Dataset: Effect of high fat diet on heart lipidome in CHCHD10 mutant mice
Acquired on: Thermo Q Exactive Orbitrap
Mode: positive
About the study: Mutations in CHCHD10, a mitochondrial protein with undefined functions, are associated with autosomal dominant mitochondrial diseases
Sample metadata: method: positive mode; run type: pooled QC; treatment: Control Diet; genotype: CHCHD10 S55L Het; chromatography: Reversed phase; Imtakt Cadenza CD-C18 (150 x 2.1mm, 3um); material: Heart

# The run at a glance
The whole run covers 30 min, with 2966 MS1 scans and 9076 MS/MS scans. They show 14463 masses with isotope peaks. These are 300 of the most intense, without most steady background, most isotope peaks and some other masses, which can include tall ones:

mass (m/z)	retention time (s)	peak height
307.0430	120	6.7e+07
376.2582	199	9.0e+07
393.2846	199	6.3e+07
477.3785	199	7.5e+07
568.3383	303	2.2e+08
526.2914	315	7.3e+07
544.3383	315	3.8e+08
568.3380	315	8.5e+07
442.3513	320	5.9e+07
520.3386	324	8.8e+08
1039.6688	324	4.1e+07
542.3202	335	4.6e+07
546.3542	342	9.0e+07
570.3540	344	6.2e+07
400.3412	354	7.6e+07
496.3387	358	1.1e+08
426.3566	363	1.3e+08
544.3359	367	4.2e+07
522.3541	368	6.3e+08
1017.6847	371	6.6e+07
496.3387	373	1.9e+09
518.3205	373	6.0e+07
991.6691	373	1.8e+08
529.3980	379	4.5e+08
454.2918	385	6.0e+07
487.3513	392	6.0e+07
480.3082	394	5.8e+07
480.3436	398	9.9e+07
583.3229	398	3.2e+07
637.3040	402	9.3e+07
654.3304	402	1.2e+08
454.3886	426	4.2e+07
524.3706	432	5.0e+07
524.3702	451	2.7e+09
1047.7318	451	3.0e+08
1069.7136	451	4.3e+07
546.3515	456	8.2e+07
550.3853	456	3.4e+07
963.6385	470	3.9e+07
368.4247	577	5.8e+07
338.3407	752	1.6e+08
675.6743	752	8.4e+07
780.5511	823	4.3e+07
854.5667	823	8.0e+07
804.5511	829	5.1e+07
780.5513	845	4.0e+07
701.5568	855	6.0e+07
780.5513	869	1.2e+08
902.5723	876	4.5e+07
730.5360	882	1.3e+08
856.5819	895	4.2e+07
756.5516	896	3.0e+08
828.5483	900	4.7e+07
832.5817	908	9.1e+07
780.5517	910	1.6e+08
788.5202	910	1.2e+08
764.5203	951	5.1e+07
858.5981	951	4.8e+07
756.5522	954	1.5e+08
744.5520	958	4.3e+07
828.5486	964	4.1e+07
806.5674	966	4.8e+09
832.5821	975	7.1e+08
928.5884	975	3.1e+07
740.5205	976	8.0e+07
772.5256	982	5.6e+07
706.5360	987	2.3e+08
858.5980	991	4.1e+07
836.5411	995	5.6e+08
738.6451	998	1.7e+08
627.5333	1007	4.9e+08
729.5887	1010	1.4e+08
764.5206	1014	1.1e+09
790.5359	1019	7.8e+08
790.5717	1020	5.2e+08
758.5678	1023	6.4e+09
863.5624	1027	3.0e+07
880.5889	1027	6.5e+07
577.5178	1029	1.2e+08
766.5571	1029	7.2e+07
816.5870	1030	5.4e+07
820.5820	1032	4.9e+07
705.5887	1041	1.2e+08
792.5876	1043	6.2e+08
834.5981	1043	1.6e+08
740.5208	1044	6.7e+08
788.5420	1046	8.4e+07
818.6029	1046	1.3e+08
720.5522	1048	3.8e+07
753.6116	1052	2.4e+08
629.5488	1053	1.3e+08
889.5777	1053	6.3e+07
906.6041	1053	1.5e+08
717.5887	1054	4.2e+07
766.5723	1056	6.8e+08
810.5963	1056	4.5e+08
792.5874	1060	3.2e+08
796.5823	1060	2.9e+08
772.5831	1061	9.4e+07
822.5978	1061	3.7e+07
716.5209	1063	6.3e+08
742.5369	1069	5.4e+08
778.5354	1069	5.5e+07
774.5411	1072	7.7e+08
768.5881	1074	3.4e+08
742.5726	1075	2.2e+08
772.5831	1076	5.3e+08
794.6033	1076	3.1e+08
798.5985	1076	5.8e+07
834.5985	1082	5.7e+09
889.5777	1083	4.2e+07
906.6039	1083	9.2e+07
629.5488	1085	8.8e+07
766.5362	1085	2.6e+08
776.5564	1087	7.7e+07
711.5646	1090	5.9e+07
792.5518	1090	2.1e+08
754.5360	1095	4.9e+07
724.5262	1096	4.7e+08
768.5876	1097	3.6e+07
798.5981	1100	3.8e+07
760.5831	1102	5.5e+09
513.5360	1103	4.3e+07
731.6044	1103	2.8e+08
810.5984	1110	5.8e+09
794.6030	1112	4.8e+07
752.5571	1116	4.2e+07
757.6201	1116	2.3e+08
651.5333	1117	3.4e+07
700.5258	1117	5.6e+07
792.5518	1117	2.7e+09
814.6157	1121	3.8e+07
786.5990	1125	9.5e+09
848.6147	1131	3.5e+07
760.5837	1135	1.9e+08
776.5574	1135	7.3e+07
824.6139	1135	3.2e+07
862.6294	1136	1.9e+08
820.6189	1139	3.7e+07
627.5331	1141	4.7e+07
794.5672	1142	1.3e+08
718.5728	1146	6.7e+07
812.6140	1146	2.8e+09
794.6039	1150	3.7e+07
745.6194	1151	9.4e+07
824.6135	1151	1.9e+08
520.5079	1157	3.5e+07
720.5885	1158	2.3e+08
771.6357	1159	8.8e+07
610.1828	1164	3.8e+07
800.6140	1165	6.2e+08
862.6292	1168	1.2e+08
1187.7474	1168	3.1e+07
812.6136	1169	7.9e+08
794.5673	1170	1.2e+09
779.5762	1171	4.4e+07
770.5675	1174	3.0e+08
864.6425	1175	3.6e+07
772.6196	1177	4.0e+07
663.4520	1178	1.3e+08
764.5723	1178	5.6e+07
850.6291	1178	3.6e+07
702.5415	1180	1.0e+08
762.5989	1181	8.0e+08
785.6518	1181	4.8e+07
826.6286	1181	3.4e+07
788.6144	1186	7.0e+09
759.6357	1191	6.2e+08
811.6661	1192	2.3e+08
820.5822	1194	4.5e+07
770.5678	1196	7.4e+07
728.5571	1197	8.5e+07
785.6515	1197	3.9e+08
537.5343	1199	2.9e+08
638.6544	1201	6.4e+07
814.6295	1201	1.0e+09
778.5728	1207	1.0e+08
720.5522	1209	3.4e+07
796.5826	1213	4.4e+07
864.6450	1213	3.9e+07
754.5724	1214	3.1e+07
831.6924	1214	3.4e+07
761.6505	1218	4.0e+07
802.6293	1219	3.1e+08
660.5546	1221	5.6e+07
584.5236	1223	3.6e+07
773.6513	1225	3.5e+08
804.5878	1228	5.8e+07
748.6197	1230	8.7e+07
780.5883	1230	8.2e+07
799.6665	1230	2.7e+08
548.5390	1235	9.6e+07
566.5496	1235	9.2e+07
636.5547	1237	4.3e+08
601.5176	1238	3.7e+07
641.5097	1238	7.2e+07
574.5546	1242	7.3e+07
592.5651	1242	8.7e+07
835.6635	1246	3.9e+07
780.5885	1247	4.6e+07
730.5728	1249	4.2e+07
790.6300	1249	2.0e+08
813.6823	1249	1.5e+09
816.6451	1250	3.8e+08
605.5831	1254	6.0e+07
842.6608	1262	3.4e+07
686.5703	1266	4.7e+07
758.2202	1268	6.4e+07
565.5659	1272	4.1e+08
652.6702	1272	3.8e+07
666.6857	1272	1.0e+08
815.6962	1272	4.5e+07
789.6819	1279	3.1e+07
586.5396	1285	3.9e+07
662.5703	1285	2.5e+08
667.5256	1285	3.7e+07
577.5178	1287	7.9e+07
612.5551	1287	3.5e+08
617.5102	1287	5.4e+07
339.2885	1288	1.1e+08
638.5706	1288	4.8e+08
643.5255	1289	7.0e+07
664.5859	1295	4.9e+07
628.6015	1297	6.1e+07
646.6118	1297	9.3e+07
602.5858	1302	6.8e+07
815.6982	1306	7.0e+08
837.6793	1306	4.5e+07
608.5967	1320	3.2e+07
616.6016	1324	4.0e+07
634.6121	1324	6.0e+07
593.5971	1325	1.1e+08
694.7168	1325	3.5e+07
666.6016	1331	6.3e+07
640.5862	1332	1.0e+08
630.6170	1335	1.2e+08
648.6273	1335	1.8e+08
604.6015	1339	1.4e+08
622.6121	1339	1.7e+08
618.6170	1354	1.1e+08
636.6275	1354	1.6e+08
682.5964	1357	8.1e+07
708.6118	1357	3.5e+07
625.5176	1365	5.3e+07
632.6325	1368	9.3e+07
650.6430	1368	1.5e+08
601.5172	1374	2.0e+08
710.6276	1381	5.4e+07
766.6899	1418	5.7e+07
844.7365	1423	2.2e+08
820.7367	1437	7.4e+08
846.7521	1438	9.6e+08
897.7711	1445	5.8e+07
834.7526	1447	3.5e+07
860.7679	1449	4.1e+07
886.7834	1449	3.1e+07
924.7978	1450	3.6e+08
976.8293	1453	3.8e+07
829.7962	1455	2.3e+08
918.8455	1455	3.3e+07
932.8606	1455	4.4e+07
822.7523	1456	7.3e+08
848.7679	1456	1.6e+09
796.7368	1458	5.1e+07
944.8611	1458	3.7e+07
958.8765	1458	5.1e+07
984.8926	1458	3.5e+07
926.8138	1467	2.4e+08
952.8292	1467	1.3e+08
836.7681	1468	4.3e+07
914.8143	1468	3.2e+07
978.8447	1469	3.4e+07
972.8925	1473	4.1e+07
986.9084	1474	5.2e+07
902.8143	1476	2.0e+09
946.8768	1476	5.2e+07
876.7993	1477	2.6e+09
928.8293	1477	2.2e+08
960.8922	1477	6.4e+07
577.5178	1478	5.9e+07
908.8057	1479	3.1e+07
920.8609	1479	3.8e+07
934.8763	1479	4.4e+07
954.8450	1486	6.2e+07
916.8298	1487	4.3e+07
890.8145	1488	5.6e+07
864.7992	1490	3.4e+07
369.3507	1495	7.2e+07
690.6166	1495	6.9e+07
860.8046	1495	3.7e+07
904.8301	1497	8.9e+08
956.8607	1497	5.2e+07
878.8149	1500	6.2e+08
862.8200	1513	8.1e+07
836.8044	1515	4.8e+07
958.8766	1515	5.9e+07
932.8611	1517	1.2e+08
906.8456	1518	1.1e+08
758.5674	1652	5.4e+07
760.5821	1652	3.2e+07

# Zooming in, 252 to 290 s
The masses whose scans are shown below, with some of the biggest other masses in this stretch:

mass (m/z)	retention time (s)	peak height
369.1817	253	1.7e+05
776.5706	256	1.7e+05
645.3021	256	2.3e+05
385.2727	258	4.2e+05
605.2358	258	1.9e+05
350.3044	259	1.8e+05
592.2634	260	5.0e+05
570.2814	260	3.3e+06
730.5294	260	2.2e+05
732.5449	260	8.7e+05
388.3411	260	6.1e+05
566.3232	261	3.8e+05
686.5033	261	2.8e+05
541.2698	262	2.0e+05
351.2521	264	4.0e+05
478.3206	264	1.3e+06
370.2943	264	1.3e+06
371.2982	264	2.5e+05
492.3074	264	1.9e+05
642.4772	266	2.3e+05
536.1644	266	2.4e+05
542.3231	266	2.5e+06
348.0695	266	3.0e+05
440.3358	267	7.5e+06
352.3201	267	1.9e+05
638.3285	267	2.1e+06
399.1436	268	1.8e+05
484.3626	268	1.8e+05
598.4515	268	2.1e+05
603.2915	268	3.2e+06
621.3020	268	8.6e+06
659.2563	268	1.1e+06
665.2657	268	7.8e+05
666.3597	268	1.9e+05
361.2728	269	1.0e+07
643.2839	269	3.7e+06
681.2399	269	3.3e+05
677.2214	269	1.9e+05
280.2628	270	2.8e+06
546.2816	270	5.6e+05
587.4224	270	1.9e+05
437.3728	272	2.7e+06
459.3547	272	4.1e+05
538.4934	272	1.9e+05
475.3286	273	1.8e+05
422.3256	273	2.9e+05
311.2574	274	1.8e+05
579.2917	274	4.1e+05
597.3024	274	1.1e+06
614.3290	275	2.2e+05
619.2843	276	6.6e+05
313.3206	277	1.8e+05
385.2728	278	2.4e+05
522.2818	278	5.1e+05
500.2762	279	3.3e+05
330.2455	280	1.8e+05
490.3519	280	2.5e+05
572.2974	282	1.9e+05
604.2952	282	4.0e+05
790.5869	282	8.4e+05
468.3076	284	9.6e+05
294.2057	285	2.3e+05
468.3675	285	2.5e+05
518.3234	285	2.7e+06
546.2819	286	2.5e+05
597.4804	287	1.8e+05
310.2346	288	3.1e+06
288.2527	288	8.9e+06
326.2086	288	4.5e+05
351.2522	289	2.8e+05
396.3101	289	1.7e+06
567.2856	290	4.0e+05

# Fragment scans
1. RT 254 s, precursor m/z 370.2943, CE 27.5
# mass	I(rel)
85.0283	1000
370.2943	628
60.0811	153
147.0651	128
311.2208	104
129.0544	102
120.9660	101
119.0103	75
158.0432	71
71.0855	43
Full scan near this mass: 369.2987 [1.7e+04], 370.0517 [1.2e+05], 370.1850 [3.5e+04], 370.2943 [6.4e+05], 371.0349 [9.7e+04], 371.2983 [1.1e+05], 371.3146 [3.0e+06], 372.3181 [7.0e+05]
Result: Level 3: CAR 14:1 | C21H39NO4 | [M+H]+.
Fragment ions: m/z 60.0811 C3H10N+; m/z 71.0855 C5H11+; m/z 85.0283 C4H5O2+; m/z 129.0544 C6H9O3+; m/z 147.0651 C6H11O4+; m/z 311.2208 C18H31O4+; m/z 370.2943 precursor

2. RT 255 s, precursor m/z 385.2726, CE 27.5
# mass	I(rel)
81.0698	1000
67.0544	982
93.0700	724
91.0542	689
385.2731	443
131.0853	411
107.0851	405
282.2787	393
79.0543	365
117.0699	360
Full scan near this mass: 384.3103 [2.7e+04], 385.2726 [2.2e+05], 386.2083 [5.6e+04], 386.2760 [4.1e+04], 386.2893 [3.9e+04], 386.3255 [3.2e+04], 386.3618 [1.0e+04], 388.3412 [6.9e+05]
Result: Ion formula C25H37O3+; adduct and structure open.
Fragment ions: m/z 67.0544 C5H7+; m/z 79.0543 C6H7+; m/z 81.0698 C6H9+; m/z 91.0542 C7H7+; m/z 93.0700 C7H9+; m/z 107.0851 C8H11+; m/z 117.0699 C9H9+; m/z 131.0853 C10H11+; m/z 385.2731 precursor

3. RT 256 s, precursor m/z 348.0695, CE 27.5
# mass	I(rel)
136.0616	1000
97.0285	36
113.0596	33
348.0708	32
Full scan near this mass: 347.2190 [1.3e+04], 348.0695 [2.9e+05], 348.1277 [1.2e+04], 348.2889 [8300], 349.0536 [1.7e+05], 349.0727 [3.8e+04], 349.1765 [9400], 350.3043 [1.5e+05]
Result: Tentatively adenosine 5'-monophosphate, Nc1ncnc2c1ncn2C1OC(COP(=O)(O)O)C(O)C1O or a related isomer (C10H14N5O7P, [M+H]+).
Fragment ions: m/z 136.0616 C5H6N5+; m/z 348.0708 precursor
Candidates for C10H14N5O7P [M+H]+, with the chance of each: adenosine 5'-monophosphate, Nc1ncnc2c1ncn2C1OC(COP(=O)(O)O)C(O)C1O (41%); 2'-Adenylic acid, Nc1ncnc2c1ncn2C1OC(CO)C(O)C1OP(=O)(O)O (8%); 3'-AMP, Nc1ncnc2c1ncn2C1OC(CO)C(OP(=O)(O)O)C1O (5%); Alpha-adenosine monophosphate, Nc1ncnc2ncn(C3OC(COP(=O)(O)O)C(O)C3O)c12 (4%); something else (42%)

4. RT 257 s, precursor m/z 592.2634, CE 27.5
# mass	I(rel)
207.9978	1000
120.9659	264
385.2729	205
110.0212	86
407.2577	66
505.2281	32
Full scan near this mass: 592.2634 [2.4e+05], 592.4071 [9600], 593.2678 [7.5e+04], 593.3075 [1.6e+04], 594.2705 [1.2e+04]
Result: Likely the lipid LPS 22:6 (C28H44NO9P, [M+Na]+).
Fragment ions: m/z 110.0212 C3H5NNaO2+; m/z 207.9978 C3H8NNaO6P+; m/z 385.2729 C25H37O3+; m/z 407.2577 C27H35O3+

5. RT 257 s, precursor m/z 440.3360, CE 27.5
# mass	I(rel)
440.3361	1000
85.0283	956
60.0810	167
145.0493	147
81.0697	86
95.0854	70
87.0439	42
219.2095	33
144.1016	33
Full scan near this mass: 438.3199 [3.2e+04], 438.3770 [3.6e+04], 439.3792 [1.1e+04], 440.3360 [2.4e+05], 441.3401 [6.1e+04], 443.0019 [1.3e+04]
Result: Lipid: CAR 18:2;O (C25H45NO5, [M+H]+).
Fragment ions: m/z 60.0810 C3H10N+; m/z 81.0697 C6H9+; m/z 85.0283 C4H5O2+; m/z 87.0439 C4H7O2+; m/z 95.0854 C7H11+; m/z 145.0493 C6H9O4+; m/z 440.3361 precursor

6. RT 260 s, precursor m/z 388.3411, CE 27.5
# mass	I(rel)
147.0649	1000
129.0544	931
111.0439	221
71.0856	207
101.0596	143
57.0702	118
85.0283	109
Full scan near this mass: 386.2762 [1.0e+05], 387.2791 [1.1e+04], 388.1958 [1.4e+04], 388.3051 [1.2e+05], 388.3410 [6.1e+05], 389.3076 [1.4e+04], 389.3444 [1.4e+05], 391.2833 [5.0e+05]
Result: Ion formula C22H46NO4+; adduct and structure open. Class: Fatty Acyls.
Fragment ions: m/z 57.0702 C4H9+; m/z 71.0856 C5H11+; m/z 85.0283 C4H5O2+; m/z 101.0596 C5H9O2+; m/z 111.0439 C6H7O2+; m/z 129.0544 C6H9O3+; m/z 147.0649 C6H11O4+

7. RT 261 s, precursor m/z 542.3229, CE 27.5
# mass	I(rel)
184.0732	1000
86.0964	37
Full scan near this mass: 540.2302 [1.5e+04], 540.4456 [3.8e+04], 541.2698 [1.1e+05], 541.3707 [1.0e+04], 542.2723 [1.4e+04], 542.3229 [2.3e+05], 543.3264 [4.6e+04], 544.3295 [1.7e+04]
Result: Ion formula C28H49NO7P+; adduct and structure open. Class: Glycerophospholipids.

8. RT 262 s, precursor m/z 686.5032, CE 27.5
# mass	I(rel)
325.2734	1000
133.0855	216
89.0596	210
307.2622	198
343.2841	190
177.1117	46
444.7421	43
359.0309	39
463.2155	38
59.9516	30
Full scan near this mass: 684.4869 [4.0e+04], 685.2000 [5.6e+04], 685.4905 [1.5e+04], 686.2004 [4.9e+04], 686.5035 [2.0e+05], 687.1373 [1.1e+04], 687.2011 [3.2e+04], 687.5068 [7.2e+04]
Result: Tentative composition C34H72NO12+. The call may need more than this one scan.
Fragment ions: m/z 89.0596 C4H9O2+; m/z 133.0855 C6H13O3+; m/z 177.1117 C8H17O4+; m/z 307.2622 C20H35O2+; m/z 325.2734 C20H37O3+; m/z 343.2841 C20H39O4+
Candidates for C34H68O12 [M+NH4]+, with the chance of each: CCCCCCCCCCCCCCOCCOCCOCCOCCOCCOCCOCCOCCOCCOCC(=O)O (39%); something else (61%)

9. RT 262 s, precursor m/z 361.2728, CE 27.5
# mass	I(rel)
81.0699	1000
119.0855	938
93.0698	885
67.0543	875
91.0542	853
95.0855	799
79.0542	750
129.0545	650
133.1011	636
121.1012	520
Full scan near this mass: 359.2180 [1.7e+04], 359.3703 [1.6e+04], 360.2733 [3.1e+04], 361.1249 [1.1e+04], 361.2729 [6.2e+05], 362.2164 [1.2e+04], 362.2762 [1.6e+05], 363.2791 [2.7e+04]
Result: Ion formula C23H37O3+; adduct and structure open.
Fragment ions: m/z 67.0543 C5H7+; m/z 79.0542 C6H7+; m/z 81.0699 C6H9+; m/z 91.0542 C7H7+; m/z 93.0698 C7H9+; m/z 95.0855 C7H11+; m/z 119.0855 C9H11+; m/z 121.1012 C9H13+; m/z 129.0545 C6H9O3+; m/z 133.1011 C10H13+

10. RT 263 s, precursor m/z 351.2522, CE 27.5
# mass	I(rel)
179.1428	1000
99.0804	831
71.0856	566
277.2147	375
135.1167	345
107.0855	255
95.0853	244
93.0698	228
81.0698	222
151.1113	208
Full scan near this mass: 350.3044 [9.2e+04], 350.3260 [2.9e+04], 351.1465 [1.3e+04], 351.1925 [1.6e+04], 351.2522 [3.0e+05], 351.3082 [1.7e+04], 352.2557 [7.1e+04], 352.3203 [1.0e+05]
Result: Ion formula C21H35O4+; adduct and structure open.
Fragment ions: m/z 71.0856 C5H11+; m/z 81.0698 C6H9+; m/z 93.0698 C7H9+; m/z 95.0853 C7H11+; m/z 99.0804 C6H11O+; m/z 107.0855 C8H11+; m/z 135.1167 C10H15+; m/z 151.1113 C10H15O+; m/z 179.1428 C12H19O+; m/z 277.2147 C18H29O2+

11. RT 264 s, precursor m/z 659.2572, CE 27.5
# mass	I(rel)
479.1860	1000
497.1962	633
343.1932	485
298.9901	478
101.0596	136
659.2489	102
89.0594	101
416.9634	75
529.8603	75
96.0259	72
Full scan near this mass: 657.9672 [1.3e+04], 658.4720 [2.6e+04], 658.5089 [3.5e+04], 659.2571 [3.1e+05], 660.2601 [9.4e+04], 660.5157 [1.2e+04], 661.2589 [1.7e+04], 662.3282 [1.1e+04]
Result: Ion formula C29H49KO12P+; adduct and structure open. This ion alone may not settle the call.

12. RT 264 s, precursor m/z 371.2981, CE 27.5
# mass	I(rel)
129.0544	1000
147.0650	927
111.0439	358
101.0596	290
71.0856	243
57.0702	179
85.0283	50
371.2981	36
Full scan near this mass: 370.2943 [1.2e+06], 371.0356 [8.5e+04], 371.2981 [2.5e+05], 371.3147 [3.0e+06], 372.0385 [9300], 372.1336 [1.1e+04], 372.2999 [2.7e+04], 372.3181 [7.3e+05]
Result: Tentatively the lipid CAR 14:1 (C21H40NO4, [M]+). The selected precursor is its M+1 isotope peak. The spectrum may be mixed.

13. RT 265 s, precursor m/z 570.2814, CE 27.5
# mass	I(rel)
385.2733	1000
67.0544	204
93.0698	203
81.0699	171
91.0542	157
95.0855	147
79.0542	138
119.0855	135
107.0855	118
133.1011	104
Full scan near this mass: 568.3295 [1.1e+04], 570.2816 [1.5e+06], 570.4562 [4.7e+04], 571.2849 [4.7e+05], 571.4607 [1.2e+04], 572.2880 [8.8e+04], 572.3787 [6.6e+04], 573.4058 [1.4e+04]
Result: Elutes with scan 4, and together they fit one molecule, C28H44NO9P, as [M+Na]+ there and [M+H]+ here. Tentative: LPS 22:6 (C28H44NO9P, [M+H]+). (lysophosphatidylserine).
Fragment ions: m/z 91.0542 C7H7+; m/z 93.0698 C7H9+; m/z 95.0855 C7H11+; m/z 107.0855 C8H11+; m/z 119.0855 C9H11+; m/z 133.1011 C10H13+; m/z 385.2733 C25H37O3+

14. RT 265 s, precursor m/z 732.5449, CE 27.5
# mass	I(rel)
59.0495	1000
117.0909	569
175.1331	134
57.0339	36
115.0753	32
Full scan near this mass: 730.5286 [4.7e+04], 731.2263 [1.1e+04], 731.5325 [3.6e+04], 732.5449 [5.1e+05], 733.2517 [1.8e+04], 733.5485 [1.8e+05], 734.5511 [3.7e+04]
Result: C36H74O13, seen as [M+NH4]+; assigned to PPG (12), CC(O)COC(C)COC(C)COC(C)COC(C)COC(C)COC(C)COC(C)COC(C)COC(C)COC(C)COC(C)CO. Class: Organooxygen compounds.
Fragment ions: m/z 59.0495 C3H7O+; m/z 117.0909 C6H13O2+; m/z 175.1331 C9H19O3+
Candidates for C36H74O13 [M+NH4]+, with the chance of each: PPG (12), CC(O)COC(C)COC(C)COC(C)COC(C)COC(C)COC(C)COC(C)COC(C)COC(C)COC(C)COC(C)CO (94%); something else (6%)

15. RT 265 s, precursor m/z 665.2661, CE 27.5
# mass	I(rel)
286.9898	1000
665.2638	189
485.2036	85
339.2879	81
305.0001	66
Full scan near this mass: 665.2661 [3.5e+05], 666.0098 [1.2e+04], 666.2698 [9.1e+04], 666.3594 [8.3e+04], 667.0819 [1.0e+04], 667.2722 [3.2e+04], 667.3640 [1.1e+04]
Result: Appears at about the same time as scan 11, and the two masses fit one molecule, C29H49O12P, as [M+K]+ there and [M+2Na-H]+ here. Without that clue: Candidate ion formulas, none certain: C33H42N2NaO11+, score 0.72. The first would be C33H42N2O11 as [M+Na]+. Assuming C33H42N2NaO11+: fragment formulas: 485.2036 C27H30N2NaO5+, 305.0001 C10H6N2NaO8+.

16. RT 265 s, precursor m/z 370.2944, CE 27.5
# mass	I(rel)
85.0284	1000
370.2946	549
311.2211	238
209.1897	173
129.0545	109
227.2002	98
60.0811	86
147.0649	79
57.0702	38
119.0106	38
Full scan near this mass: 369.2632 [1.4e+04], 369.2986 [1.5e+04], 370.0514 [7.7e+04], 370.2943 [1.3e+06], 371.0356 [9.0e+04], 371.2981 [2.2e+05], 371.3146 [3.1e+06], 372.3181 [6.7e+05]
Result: [M+H]+ of CAR 14:1, C21H39NO4 (rule-based lipid annotation). Double-bond position and branching are not determined.
Fragment ions: m/z 60.0811 C3H10N+; m/z 85.0284 C4H5O2+; m/z 129.0545 C6H9O3+; m/z 147.0649 C6H11O4+; m/z 209.1897 C14H25O+; m/z 227.2002 C14H27O2+; m/z 311.2211 C18H31O4+; m/z 370.2946 precursor

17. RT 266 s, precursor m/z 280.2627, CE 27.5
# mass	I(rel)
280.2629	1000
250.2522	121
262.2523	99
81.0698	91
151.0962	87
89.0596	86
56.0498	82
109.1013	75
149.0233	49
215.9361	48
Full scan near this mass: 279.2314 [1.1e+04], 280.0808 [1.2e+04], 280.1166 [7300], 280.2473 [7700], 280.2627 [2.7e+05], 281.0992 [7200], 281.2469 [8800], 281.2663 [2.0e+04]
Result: Ion formula C18H34NO+; adduct and structure open.
Fragment ions: m/z 56.0498 C3H6N+; m/z 81.0698 C6H9+; m/z 109.1013 C8H13+; m/z 250.2522 C17H32N+; m/z 262.2523 C18H32N+; m/z 280.2629 precursor

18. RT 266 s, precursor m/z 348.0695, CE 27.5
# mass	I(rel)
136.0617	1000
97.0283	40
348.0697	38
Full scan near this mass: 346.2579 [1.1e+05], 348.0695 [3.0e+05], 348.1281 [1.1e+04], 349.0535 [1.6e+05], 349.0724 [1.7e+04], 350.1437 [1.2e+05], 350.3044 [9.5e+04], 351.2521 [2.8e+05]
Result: Likely adenosine 5'-monophosphate, Nc1ncnc2c1ncn2C1OC(COP(=O)(O)O)C(O)C1O or a close isomer (C10H14N5O7P, [M+H]+). Class: Purine nucleotides.
Fragment ions: m/z 136.0617 C5H6N5+; m/z 348.0697 precursor
Candidates for C10H14N5O7P [M+H]+, with the chance of each: adenosine 5'-monophosphate, Nc1ncnc2c1ncn2C1OC(COP(=O)(O)O)C(O)C1O (40%); 3'-AMP, Nc1ncnc2c1ncn2C1OC(CO)C(OP(=O)(O)O)C1O (3%); something else (57%)

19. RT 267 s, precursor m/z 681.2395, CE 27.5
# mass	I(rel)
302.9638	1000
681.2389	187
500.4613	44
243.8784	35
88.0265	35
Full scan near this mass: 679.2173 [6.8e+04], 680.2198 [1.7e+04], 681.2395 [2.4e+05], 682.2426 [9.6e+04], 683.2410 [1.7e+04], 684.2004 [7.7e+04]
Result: Ion formula C29H48KNaO12P+; adduct and structure open. This ion alone may not settle the call.

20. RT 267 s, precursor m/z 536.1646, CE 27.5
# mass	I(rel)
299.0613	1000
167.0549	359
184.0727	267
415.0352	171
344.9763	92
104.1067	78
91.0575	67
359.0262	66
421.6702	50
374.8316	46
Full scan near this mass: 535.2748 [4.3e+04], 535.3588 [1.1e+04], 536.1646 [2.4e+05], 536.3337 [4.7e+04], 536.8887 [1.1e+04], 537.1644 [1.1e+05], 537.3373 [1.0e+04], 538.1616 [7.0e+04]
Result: Likely siloxane background ion.

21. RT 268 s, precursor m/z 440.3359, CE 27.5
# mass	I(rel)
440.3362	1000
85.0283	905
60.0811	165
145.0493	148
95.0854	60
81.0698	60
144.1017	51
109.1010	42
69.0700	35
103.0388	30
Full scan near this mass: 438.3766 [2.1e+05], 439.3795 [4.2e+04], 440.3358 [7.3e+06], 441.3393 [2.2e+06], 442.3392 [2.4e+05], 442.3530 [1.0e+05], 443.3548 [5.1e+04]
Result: acylcarnitine; CAR 18:2;O; C25H45NO5; [M+H]+. The places of the oxygens and of any double bond are not determined.
Fragment ions: m/z 60.0811 C3H10N+; m/z 81.0698 C6H9+; m/z 85.0283 C4H5O2+; m/z 95.0854 C7H11+; m/z 109.1010 C8H13+; m/z 144.1017 C7H14NO2+; m/z 145.0493 C6H9O4+; m/z 440.3362 precursor

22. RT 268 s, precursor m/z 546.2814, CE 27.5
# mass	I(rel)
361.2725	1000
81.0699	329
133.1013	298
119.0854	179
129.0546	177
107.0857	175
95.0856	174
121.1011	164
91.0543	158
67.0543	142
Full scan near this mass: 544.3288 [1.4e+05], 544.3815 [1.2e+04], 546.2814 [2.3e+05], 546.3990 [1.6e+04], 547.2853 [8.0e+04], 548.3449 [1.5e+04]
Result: Ion formula C26H45NO9P+; adduct and structure open. Class: Glycerophospholipids.
Fragment ions: m/z 67.0543 C5H7+; m/z 81.0699 C6H9+; m/z 91.0543 C7H7+; m/z 95.0856 C7H11+; m/z 107.0857 C8H11+; m/z 119.0854 C9H11+; m/z 121.1011 C9H13+; m/z 129.0546 C6H9O3+; m/z 133.1013 C10H13+; m/z 361.2725 C23H37O3+

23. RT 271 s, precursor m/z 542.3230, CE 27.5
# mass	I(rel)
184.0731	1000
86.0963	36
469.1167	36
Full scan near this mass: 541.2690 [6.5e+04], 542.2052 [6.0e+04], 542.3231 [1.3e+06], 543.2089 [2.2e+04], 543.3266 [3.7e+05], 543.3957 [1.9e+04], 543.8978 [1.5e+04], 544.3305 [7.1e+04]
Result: Ion formula C28H49NO7P+; adduct and structure open. Class: Glycerophospholipids.

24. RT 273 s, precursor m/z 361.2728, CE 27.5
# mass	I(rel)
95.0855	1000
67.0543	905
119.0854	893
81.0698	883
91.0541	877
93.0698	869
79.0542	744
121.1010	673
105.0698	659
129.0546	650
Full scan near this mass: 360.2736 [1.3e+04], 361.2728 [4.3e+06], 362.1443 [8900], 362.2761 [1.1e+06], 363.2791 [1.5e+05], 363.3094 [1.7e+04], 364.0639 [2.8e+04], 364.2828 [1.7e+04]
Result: Ion formula C23H37O3+; adduct and structure open.
Fragment ions: m/z 67.0543 C5H7+; m/z 79.0542 C6H7+; m/z 81.0698 C6H9+; m/z 91.0541 C7H7+; m/z 93.0698 C7H9+; m/z 95.0855 C7H11+; m/z 105.0698 C8H9+; m/z 119.0854 C9H11+; m/z 121.1010 C9H13+; m/z 129.0546 C6H9O3+

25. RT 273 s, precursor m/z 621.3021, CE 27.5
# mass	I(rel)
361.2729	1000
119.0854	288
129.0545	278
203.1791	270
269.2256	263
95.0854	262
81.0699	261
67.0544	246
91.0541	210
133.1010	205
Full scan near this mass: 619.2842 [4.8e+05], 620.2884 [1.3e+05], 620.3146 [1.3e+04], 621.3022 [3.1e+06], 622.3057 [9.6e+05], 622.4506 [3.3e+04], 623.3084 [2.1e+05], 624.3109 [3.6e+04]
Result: Comes out with scan 11, and together they fit one molecule, C29H49O12P, as [M+K]+ there and [M+H]+ here. Tentatively the lipid LPI 20:4 (C29H49O12P, [M+H]+).
Fragment ions: m/z 67.0544 C5H7+; m/z 81.0699 C6H9+; m/z 91.0541 C7H7+; m/z 95.0854 C7H11+; m/z 119.0854 C9H11+; m/z 129.0545 C6H9O3+; m/z 133.1010 C10H13+; m/z 203.1791 C15H23+; m/z 269.2256 C20H29+; m/z 361.2729 C23H37O3+

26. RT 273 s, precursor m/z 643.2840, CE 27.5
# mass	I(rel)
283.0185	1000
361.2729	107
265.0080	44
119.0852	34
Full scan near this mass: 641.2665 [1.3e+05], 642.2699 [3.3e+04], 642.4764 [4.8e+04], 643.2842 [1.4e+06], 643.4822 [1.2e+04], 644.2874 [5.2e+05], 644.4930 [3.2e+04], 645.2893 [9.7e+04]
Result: Appears at about the same time as scan 25, and together they fit one molecule, C29H49O12P, as [M+H]+ there and [M+Na]+ here. Likely the lipid LPI 20:4 (C29H49O12P, [M+Na]+).
Fragment ions: m/z 265.0080 C6H11NaO8P+; m/z 283.0185 C6H13NaO9P+; m/z 361.2729 C23H37O3+

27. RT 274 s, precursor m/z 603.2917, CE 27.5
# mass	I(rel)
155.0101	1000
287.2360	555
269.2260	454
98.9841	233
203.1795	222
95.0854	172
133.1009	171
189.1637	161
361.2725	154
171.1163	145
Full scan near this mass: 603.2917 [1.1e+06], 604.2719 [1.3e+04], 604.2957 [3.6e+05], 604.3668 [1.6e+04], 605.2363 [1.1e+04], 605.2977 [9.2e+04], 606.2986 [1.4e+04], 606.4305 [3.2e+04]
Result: Elutes with scan 25, and together they fit one molecule, C29H49O12P, as [M+H]+ there and [M+H-H2O]+ here. The ion is then C29H48O11P+.
Fragment ions: m/z 95.0854 C7H11+; m/z 98.9841 H4O4P+; m/z 133.1009 C10H13+; m/z 155.0101 C3H8O5P+; m/z 171.1163 C13H15+; m/z 189.1637 C14H21+; m/z 203.1795 C15H23+; m/z 269.2260 C20H29+; m/z 287.2360 C20H31O+; m/z 361.2725 C23H37O3+

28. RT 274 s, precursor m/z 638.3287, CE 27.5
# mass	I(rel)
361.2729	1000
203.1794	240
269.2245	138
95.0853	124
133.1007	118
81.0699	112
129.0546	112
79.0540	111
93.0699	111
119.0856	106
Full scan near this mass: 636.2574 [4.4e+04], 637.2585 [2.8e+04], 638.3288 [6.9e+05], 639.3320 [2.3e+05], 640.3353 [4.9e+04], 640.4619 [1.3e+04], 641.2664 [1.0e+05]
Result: Comes out with scan 26, and together they fit one molecule, C29H49O12P, as [M+Na]+ there and [M+NH4]+ here. Tentatively the lipid LPI 20:4 (C29H49O12P, [M+NH4]+).
Fragment ions: m/z 79.0540 C6H7+; m/z 81.0699 C6H9+; m/z 93.0699 C7H9+; m/z 95.0853 C7H11+; m/z 119.0856 C9H11+; m/z 129.0546 C6H9O3+; m/z 133.1007 C10H13+; m/z 203.1794 C15H23+; m/z 361.2729 C23H37O3+

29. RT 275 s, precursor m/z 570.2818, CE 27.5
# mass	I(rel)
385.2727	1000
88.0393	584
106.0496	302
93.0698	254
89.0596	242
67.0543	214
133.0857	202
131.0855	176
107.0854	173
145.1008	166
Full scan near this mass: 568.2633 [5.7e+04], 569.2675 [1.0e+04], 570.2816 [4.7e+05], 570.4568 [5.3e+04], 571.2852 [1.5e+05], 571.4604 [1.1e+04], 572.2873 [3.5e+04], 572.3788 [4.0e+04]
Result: This mass peaks at the same time as that of scan 4, and together they fit one molecule, C28H44NO9P, as [M+Na]+ there and [M+H]+ here. Tentative: LPS 22:6 (C28H44NO9P, [M+H]+). (lysophosphatidylserine).
Fragment ions: m/z 93.0698 C7H9+; m/z 106.0496 C3H8NO3+; m/z 107.0854 C8H11+; m/z 131.0855 C10H11+; m/z 145.1008 C11H13+; m/z 385.2727 C25H37O3+

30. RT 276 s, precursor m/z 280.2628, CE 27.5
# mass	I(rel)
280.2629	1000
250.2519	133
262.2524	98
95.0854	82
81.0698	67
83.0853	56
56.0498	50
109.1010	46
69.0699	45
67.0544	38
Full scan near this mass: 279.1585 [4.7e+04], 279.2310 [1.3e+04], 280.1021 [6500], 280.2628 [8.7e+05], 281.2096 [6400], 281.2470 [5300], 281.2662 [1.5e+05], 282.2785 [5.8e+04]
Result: Ion formula C18H34NO+; adduct and structure open.
Fragment ions: m/z 56.0498 C3H6N+; m/z 67.0544 C5H7+; m/z 69.0699 C5H9+; m/z 81.0698 C6H9+; m/z 83.0853 C6H11+; m/z 95.0854 C7H11+; m/z 109.1010 C8H13+; m/z 250.2519 C17H32N+; m/z 262.2524 C18H32N+; m/z 280.2629 precursor

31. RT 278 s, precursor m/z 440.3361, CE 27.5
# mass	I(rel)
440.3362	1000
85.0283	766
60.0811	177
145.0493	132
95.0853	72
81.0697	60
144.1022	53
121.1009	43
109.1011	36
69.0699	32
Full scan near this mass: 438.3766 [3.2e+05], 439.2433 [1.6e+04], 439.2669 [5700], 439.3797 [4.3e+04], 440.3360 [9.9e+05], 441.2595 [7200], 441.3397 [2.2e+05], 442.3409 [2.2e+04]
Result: CAR 18:2;O, C25H45NO5, [M+H]+; acylcarnitine by its class-specific fragments. Only the carbons, unsaturation and extra oxygens of the chain are known.
Fragment ions: m/z 60.0811 C3H10N+; m/z 69.0699 C5H9+; m/z 81.0697 C6H9+; m/z 85.0283 C4H5O2+; m/z 95.0853 C7H11+; m/z 109.1011 C8H13+; m/z 121.1009 C9H13+; m/z 144.1022 C7H14NO2+; m/z 145.0493 C6H9O4+; m/z 440.3362 precursor

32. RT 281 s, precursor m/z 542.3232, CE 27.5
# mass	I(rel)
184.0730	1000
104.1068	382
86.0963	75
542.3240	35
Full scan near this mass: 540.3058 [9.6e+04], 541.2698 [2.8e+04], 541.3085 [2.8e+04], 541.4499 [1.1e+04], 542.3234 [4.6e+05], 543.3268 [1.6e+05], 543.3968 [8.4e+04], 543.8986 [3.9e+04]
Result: [M+H]+ of LPC 20:5, C28H48NO7P (rule-based lipid annotation). The chain is known only by its carbons and double bonds.
Fragment ions: m/z 86.0963 C5H12N+; m/z 104.1068 C5H14NO+; m/z 542.3240 precursor

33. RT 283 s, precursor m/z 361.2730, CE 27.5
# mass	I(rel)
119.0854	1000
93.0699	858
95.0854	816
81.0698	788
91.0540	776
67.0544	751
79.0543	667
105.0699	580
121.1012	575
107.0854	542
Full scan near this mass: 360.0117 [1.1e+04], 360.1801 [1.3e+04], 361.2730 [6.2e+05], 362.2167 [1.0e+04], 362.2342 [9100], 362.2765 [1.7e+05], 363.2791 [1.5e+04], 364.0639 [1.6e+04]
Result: Comes out with scan 25, which has this ion among its fragments, so it may be a piece broken off in the ion source. From this scan alone: Ion formula C23H37O3+; adduct and structure open.
Fragment ions: m/z 67.0544 C5H7+; m/z 79.0543 C6H7+; m/z 81.0698 C6H9+; m/z 91.0540 C7H7+; m/z 93.0699 C7H9+; m/z 95.0854 C7H11+; m/z 105.0699 C8H9+; m/z 107.0854 C8H11+; m/z 119.0854 C9H11+; m/z 121.1012 C9H13+

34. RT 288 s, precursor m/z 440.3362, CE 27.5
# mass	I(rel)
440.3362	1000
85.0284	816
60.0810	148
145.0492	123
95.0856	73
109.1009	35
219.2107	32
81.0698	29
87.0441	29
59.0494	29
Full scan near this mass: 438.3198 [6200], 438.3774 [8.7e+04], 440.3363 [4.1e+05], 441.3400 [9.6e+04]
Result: acylcarnitine; CAR 18:2;O; C25H45NO5; [M+H]+. The places of the oxygens and of any double bond are not determined.
Fragment ions: m/z 60.0810 C3H10N+; m/z 85.0284 C4H5O2+; m/z 95.0856 C7H11+; m/z 109.1009 C8H13+; m/z 145.0492 C6H9O4+; m/z 440.3362 precursor

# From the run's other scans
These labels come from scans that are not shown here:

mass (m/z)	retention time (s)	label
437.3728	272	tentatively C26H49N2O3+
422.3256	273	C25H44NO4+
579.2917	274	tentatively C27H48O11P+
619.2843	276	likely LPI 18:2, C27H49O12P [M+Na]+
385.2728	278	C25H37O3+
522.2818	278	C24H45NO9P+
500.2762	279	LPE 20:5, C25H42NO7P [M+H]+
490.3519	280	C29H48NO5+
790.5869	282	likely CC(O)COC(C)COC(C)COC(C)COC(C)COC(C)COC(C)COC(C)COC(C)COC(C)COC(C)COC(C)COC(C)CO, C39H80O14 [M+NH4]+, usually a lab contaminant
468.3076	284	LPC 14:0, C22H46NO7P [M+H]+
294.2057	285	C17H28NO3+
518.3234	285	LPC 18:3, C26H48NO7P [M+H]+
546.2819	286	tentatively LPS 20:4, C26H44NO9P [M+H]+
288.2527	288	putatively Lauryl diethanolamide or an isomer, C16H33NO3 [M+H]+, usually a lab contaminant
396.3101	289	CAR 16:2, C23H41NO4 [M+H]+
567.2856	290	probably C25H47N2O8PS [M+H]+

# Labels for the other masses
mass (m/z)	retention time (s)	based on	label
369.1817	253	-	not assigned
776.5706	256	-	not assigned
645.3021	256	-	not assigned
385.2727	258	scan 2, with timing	C25H37O3+, probably an in-source fragment of the molecule that gives 592.2634 (likely LPS 22:6)
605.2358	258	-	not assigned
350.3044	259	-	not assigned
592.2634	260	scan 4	likely LPS 22:6, C28H44NO9P [M+Na]+
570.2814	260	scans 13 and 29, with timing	probably [M+H]+ of the molecule that gives 592.2634 (likely LPS 22:6)
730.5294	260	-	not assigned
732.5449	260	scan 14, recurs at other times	PPG (12), C36H74O13 [M+NH4]+, usually a lab contaminant (perhaps background, or a peak's tail)
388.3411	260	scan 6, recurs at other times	C22H46NO4+ (perhaps background, or a peak's tail)
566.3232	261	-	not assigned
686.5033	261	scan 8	tentatively C34H72NO12+
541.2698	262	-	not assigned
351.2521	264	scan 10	C21H35O4+
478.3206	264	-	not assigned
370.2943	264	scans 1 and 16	CAR 14:1, C21H39NO4 [M+H]+
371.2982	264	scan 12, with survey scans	probably an isotope peak of 370.2943
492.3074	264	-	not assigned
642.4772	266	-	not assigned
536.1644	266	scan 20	probably a siloxane background ion
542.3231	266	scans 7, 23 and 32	LPC 20:5, C28H48NO7P [M+H]+
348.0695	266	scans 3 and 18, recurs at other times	likely adenosine 5'-monophosphate or an isomer, C10H14N5O7P [M+H]+ (perhaps background, or a peak's tail)
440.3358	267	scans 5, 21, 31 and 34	CAR 18:2;O, C25H45NO5 [M+H]+
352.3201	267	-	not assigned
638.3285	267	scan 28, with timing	probably [M+NH4]+ of the molecule that gives 643.2839 (likely LPI 20:4)
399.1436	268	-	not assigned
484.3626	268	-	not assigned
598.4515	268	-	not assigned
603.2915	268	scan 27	tentatively C29H48O11P+
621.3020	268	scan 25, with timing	probably [M+H]+ of the molecule that gives 643.2839 (likely LPI 20:4)
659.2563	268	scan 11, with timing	probably [M+K]+ of the molecule that gives 643.2839 (likely LPI 20:4)
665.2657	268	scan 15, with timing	probably [M+2Na-H]+ of the molecule that gives 643.2839 (likely LPI 20:4)
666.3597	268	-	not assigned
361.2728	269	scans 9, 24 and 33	C23H37O3+
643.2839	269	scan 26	likely LPI 20:4, C29H49O12P [M+Na]+
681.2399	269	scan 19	probably C29H48KNaO12P+
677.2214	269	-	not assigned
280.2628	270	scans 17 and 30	C18H34NO+
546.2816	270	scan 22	C26H45NO9P+
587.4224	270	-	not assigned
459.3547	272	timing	probably [M+Na]+ of the molecule that gives 437.3728 (tentatively C26H48N2O3)
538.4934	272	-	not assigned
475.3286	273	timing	probably [M+K]+ of the molecule that gives 437.3728 (tentatively C26H48N2O3)
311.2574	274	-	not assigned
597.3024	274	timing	probably [M+H]+ of the molecule that gives 619.2843 (likely LPI 18:2)
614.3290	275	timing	probably [M+NH4]+ of the molecule that gives 619.2843 (likely LPI 18:2)
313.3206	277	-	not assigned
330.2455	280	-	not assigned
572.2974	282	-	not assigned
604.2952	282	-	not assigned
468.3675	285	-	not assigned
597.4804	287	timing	probably [2M+Na]+ of the molecule that gives 288.2527 (putatively Lauryl diethanolamide or an isomer), usually a lab contaminant
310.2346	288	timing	probably [M+Na]+ of the molecule that gives 288.2527 (putatively Lauryl diethanolamide or an isomer), usually a lab contaminant
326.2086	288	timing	probably [M+K]+ of the molecule that gives 288.2527 (putatively Lauryl diethanolamide or an isomer), usually a lab contaminant
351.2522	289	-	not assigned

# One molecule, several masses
- At 260 s, 3 masses probably come from one molecule, likely LPS 22:6 (C28H44NO9P): 592.2634 [M+Na]+, 570.2814 [M+H]+ and 385.2727 fragment.
- At 269 s, 5 masses probably come from one molecule, likely LPI 20:4 (C29H49O12P): 643.2839 [M+Na]+, 621.3020 [M+H]+, 638.3285 [M+NH4]+, 659.2563 [M+K]+ and 665.2657 [M+2Na-H]+.
- At 272 s, 3 masses probably come from one molecule, C26H48N2O3: 437.3728 [M+H]+, 459.3547 [M+Na]+ and 475.3286 [M+K]+.
- At 276 s, 3 masses probably come from one molecule, likely LPI 18:2 (C27H49O12P): 619.2843 [M+Na]+, 597.3024 [M+H]+ and 614.3290 [M+NH4]+.
- At 288 s, 4 masses probably come from one molecule, putatively Lauryl diethanolamide or an isomer (C16H33NO3), usually a lab contaminant: 288.2527 [M+H]+, 310.2346 [M+Na]+, 326.2086 [M+K]+ and 597.4804 [2M+Na]+.